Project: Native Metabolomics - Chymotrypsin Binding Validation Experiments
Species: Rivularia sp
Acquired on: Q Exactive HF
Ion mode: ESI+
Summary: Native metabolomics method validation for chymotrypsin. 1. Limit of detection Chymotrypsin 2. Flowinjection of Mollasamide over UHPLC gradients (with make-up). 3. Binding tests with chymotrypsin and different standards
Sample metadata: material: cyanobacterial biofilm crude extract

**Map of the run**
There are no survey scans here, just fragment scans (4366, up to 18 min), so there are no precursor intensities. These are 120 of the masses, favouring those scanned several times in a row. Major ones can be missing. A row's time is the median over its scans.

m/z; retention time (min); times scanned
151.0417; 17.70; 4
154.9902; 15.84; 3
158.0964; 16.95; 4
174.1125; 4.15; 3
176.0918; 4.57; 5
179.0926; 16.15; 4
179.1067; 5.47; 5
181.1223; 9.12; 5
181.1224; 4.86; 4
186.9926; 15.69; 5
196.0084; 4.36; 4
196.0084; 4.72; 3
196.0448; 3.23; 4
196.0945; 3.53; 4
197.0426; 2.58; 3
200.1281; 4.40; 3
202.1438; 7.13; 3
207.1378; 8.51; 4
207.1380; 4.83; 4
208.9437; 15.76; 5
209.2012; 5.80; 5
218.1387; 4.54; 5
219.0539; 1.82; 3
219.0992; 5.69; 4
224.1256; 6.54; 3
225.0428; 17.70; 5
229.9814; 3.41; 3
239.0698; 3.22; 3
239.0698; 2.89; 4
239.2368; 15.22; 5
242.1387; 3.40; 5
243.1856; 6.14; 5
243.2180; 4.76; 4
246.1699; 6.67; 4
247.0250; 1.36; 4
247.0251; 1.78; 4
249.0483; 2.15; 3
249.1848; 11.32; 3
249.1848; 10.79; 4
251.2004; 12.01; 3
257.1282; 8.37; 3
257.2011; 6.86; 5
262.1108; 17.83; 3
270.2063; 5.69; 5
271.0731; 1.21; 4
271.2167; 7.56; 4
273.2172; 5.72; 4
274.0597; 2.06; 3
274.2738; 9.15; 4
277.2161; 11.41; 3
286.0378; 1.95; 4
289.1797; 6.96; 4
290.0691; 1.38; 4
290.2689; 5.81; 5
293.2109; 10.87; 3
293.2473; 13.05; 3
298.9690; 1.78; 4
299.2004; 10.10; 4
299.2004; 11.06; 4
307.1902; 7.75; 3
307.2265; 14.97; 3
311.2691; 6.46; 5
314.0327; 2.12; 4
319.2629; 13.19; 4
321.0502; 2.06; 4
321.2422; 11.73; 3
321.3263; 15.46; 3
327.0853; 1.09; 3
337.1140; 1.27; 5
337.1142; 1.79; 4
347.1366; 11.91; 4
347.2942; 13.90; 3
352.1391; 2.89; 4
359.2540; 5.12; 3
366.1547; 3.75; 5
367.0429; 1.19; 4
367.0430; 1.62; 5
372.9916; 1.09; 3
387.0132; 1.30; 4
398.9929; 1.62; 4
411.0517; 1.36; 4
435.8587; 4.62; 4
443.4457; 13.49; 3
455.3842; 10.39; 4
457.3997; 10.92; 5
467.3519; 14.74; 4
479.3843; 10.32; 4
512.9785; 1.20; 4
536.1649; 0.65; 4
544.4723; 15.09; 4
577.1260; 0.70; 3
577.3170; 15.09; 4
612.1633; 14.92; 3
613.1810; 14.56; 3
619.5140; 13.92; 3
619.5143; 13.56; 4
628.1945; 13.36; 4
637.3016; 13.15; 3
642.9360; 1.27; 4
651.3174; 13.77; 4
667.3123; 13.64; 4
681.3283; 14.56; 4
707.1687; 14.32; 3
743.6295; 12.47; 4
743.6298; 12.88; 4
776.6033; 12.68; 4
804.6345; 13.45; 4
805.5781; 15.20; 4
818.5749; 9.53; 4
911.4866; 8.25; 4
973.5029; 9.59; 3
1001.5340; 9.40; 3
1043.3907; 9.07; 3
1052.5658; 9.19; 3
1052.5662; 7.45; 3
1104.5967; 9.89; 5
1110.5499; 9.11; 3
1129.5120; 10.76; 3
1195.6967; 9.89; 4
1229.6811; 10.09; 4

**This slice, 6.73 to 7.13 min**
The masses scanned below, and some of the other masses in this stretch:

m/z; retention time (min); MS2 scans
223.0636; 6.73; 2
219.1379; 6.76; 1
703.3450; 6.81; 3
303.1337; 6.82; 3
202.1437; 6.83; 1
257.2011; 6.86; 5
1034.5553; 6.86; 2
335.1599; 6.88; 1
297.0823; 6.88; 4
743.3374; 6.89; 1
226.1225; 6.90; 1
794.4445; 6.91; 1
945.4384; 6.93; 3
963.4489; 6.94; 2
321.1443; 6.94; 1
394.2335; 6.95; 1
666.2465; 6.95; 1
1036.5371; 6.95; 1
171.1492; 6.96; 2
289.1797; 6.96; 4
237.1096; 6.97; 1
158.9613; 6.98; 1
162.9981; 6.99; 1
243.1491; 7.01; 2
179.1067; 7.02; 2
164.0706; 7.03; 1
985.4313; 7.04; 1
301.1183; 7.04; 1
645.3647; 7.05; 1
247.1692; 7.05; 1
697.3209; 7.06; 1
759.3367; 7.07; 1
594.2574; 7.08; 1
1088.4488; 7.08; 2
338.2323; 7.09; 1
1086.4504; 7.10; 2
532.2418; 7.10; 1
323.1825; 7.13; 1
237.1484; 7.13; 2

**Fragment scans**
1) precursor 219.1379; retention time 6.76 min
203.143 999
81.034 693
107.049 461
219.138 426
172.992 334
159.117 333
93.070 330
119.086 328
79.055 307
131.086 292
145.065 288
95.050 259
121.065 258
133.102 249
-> The ion is C14H19O2+. (p = 0.96).
Peak assignments:
  79.055 C6H7+
  81.034 C5H5O+
  93.070 C7H9+
  95.050 C6H7O+
  107.049 C7H7O+
  119.086 C9H11+
  121.065 C8H9O+
  131.086 C10H11+
  133.102 C10H13+
  145.065 C10H9O+
  159.117 C12H15+
  219.138 C14H19O2+ (precursor)

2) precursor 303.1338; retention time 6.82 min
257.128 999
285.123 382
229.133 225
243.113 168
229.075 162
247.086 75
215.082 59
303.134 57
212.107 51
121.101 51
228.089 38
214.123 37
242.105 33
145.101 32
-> The ion is C16H19N2O4+. (p = 1.00).
Peak assignments:
  121.101 C9H13+
  212.107 C14H14NO+
  215.082 C12H11N2O2+
  229.133 C14H17N2O+
  243.113 C14H15N2O2+
  257.128 C15H17N2O2+
  285.123 C16H17N2O3+
  303.134 C16H19N2O4+ (precursor)

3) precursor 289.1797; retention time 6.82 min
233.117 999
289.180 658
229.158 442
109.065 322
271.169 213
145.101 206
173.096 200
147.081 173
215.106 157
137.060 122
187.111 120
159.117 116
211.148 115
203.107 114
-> The ion is C18H25O3+. (p = 0.99).
Peak assignments:
  109.065 C7H9O+
  137.060 C8H9O2+
  145.101 C11H13+
  147.081 C10H11O+
  159.117 C12H15+
  173.096 C12H13O+
  187.111 C13H15O+
  203.107 C13H15O2+
  215.106 C14H15O2+
  229.158 C16H21O+
  233.117 C14H17O3+
  289.180 C18H25O3+ (precursor)

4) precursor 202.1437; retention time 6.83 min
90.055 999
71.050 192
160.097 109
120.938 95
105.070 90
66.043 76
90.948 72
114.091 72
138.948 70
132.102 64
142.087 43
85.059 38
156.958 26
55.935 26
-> Ion C10H20NO3+, likely [M+H]+ of C10H19NO3; structure open. (p = 0.95).
Peak assignments:
  71.050 C4H7O+
  90.055 C3H8NO2+
  105.070 C8H9+
  114.091 C6H12NO+
  132.102 C6H14NO2+
  142.087 C7H12NO2+
  160.097 C7H14NO3+

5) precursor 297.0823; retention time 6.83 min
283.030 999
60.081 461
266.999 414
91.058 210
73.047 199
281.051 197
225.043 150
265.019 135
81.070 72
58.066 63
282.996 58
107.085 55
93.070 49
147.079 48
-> Fragments with one fitting formula: 81.070 C6H9+, 58.066 C3H8N+.

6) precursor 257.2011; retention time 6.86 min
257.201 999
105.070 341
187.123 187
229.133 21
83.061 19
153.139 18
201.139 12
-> The ion is C17H25N2+. (p = 0.95).
Peak assignments:
  83.061 C4H7N2+
  105.070 C8H9+
  153.139 C9H17N2+
  187.123 C12H15N2+
  257.201 C17H25N2+ (precursor)

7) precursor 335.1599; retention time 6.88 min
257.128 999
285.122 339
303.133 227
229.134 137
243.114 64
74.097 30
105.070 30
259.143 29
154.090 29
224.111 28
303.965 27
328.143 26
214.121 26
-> Ion C17H23N2O5+, likely [M+H]+ of C17H22N2O5; structure open. (p = 0.96).
Peak assignments:
  229.134 C14H17N2O+
  243.114 C14H15N2O2+
  257.128 C15H17N2O2+

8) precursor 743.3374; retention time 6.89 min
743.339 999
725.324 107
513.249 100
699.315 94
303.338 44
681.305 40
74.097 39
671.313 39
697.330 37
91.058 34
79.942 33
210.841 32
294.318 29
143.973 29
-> Fragments with one fitting formula: 74.097 C4H12N+.

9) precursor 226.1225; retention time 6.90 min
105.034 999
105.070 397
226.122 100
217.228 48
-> The ion is C15H16NO+. (p = 0.99). Likely class: Benzene and substituted derivatives.
Peak assignments:
  105.034 C7H5O+
  105.070 C8H9+
  226.122 C15H16NO+ (precursor)

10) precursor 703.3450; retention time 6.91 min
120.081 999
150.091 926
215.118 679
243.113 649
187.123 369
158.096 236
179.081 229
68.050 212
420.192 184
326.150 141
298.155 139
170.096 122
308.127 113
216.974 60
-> Fragments with one fitting formula: 170.096 C12H12N+, 158.096 C11H12N+, 150.091 C9H12NO+, 120.081 C8H10N+, 68.050 C4H6N+.

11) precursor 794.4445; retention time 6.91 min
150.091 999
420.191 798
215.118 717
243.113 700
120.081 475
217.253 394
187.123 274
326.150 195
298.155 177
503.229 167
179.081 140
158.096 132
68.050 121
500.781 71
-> Fragments with one fitting formula: 158.096 C11H12N+, 150.091 C9H12NO+, 120.081 C8H10N+, 68.050 C4H6N+.

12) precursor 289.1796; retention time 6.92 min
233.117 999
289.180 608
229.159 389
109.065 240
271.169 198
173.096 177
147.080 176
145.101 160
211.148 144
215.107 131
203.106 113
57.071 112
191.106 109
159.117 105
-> The ion is C18H25O3+. (p = 0.99).
Peak assignments:
  57.071 C4H9+
  109.065 C7H9O+
  145.101 C11H13+
  147.080 C10H11O+
  159.117 C12H15+
  173.096 C12H13O+
  191.106 C12H15O2+
  203.106 C13H15O2+
  211.148 C16H19+
  215.107 C14H15O2+
  229.159 C16H21O+
  233.117 C14H17O3+
  271.169 C18H23O2+
  289.180 C18H25O3+ (precursor)

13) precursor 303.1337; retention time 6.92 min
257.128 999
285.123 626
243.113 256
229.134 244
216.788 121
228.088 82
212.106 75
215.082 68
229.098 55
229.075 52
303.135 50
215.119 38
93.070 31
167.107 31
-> Ion C16H19N2O4+, likely [M+H]+ of C16H18N2O4; structure open. (p = 0.94).
Peak assignments:
  215.082 C12H11N2O2+
  229.098 C13H13N2O2+
  229.134 C14H17N2O+
  243.113 C14H15N2O2+
  257.128 C15H17N2O2+
  285.123 C16H17N2O3+
  303.135 C16H19N2O4+ (precursor)
Possible structures for C16H18N2O4 [M+H]+ (probability):
  C=CC1=C(C)C(=CC2=C(C)C(CCC(=O)O)C(=O)N2)NC1=O: 38%
  C=CC1=C(C)C(=O)NC1=CC1=C(C)C(CCC(=O)O)C(=O)N1: 35%
  something else: 27%

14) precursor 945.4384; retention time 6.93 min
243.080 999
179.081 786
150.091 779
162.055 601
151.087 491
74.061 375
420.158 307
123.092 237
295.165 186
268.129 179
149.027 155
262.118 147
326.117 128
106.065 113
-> Fragments with one fitting formula: 151.087 C8H11N2O+, 150.091 C9H12NO+, 123.092 C7H11N2+, 106.065 C7H8N+, 74.061 C3H8NO+.

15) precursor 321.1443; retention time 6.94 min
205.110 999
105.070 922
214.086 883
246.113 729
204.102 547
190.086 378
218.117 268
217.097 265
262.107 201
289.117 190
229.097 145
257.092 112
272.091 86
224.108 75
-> Ion formula probably C16H21N2O5+. (p = 0.55).
Peak assignments:
  105.070 C8H9+
  190.086 C11H12NO2+
  204.102 C12H14NO2+
  205.110 C12H15NO2+•
  214.086 C13H12NO2+
  217.097 C12H13N2O2+
  218.117 C13H16NO2+
  224.108 C15H14NO+
  229.097 C13H13N2O2+
  246.113 C14H16NO3+
  257.092 C14H13N2O3+
  262.107 C14H16NO4+

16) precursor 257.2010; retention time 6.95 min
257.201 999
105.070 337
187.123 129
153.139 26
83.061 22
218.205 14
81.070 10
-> The ion is C17H25N2+. (p = 0.95).
Peak assignments:
  83.061 C4H7N2+
  105.070 C8H9+
  153.139 C9H17N2+
  187.123 C12H15N2+
  257.201 C17H25N2+ (precursor)

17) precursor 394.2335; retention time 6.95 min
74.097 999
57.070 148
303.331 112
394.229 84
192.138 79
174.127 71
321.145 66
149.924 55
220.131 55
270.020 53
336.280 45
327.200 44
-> Tentative formulas, best first: C20H32N3O5+, score 0.24. Fragments with one fitting formula: 74.097 C4H12N+, 57.070 C4H9+.

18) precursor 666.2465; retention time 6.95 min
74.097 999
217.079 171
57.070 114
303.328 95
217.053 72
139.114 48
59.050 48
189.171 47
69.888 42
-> Fragments with one fitting formula: 74.097 C4H12N+, 57.070 C4H9+.

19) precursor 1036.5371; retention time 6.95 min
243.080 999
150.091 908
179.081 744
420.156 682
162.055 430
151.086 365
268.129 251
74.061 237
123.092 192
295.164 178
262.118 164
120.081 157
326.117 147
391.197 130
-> Fragments with one fitting formula: 150.091 C9H12NO+, 123.092 C7H11N2+, 120.081 C8H10N+.

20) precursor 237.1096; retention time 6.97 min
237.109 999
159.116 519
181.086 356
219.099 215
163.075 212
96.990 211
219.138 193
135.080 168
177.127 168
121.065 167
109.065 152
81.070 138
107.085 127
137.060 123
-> Ion formula probably C11H18NaO4+. The call may need more than this one scan. (p = 0.67).
Peak assignments:
  81.070 C6H9+
  96.990 C2H2NaO3+
  107.085 C8H11+
  109.065 C7H9O+
  121.065 C8H9O+
  135.080 C9H11O+
  137.060 C8H9O2+
  163.075 C10H11O2+
  181.086 C10H13O3+
  219.099 C11H16NaO3+
  237.109 C11H18NaO4+ (precursor)

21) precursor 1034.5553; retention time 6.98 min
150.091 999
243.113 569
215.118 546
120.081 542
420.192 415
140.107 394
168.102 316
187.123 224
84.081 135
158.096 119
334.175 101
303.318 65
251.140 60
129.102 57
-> Fragments with one fitting formula: 150.091 C9H12NO+, 140.107 C8H14NO+, 120.081 C8H10N+, 84.081 C5H10N+.

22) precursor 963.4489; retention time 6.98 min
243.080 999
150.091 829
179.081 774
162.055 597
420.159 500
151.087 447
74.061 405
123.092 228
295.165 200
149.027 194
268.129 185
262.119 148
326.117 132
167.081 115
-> Fragments with one fitting formula: 151.087 C8H11N2O+, 150.091 C9H12NO+, 123.092 C7H11N2+, 74.061 C3H8NO+.

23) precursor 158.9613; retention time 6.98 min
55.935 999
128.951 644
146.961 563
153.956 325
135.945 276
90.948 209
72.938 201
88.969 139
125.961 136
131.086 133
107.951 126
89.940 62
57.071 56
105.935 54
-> Reads as salt cluster ion. (p = 0.80)

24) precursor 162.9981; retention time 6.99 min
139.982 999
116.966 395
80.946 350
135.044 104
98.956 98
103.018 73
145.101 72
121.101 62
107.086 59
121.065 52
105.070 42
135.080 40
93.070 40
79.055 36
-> Reads as inorganic or metal-containing ion. This scan alone may not settle the call. (p = 0.78)

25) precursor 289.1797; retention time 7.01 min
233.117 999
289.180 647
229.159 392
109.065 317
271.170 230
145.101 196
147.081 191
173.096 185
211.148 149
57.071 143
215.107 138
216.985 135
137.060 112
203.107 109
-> The ion is C18H25O3+. (p = 0.99).
Peak assignments:
  57.071 C4H9+
  109.065 C7H9O+
  137.060 C8H9O2+
  145.101 C11H13+
  147.081 C10H11O+
  173.096 C12H13O+
  203.107 C13H15O2+
  211.148 C16H19+
  215.107 C14H15O2+
  229.159 C16H21O+
  233.117 C14H17O3+
  271.170 C18H23O2+
  289.180 C18H25O3+ (precursor)

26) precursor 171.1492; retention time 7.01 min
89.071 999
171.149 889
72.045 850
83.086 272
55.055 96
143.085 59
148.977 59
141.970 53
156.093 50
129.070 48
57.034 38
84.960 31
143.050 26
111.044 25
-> Ion C9H19N2O+, likely [M+H]+ of C9H18N2O; structure open. (p = 0.89).
Peak assignments:
  55.055 C4H7+
  72.045 C3H6NO+
  83.086 C6H11+
  89.071 C3H9N2O+
  171.149 C9H19N2O+ (precursor)
Possible structures for C9H18N2O [M+H]+ (probability):
  3-Cyclohexyl-1,1-dimethylurea, CN(C)C(=O)NC1CCCCC1: 23%
  something else: 77%

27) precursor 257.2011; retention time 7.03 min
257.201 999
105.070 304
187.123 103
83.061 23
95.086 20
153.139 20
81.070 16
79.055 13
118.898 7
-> The ion is C17H25N2+. (p = 0.95).
Peak assignments:
  79.055 C6H7+
  81.070 C6H9+
  83.061 C4H7N2+
  95.086 C7H11+
  105.070 C8H9+
  153.139 C9H17N2+
  187.123 C12H15N2+
  257.201 C17H25N2+ (precursor)

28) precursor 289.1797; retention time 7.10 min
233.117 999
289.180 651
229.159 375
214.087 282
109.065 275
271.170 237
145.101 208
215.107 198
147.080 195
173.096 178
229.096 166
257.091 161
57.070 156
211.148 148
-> The ion is C18H25O3+. (p = 0.99).
Peak assignments:
  57.070 C4H9+
  109.065 C7H9O+
  145.101 C11H13+
  147.080 C10H11O+
  173.096 C12H13O+
  211.148 C16H19+
  215.107 C14H15O2+
  229.159 C16H21O+
  233.117 C14H17O3+
  271.170 C18H23O2+
  289.180 C18H25O3+ (precursor)

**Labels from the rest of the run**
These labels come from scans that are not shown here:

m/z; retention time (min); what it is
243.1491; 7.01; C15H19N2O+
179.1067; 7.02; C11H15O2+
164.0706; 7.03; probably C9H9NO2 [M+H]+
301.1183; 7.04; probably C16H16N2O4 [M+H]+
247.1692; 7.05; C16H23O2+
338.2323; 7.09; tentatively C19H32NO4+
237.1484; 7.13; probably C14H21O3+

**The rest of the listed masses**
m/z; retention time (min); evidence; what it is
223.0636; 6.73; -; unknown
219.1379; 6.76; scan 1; C14H19O2+
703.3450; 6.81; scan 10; unknown
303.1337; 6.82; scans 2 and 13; probably C16H18N2O4 [M+H]+
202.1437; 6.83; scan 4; probably C10H19NO3 [M+H]+
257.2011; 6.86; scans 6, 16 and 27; C17H25N2+
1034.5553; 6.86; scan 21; unknown
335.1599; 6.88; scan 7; probably C17H22N2O5 [M+H]+
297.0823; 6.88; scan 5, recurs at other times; unknown (perhaps background, or a peak's tail)
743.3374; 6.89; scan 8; unknown
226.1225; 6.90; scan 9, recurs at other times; C15H16NO+ (perhaps background, or a peak's tail)
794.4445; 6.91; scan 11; unknown
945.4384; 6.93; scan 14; unknown
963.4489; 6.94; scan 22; unknown
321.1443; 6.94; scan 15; tentatively C16H21N2O5+
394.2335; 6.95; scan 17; unknown
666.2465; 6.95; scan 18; unknown
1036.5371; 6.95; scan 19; unknown
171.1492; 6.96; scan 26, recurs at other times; probably C9H18N2O [M+H]+ (perhaps background, or a peak's tail)
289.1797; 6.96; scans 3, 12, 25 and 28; C18H25O3+
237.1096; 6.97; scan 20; tentatively C11H18NaO4+
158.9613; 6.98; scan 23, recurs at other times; probably a salt cluster ion (perhaps background, or a peak's tail)
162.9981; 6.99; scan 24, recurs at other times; probably an inorganic or metal-containing ion (perhaps background, or a peak's tail)
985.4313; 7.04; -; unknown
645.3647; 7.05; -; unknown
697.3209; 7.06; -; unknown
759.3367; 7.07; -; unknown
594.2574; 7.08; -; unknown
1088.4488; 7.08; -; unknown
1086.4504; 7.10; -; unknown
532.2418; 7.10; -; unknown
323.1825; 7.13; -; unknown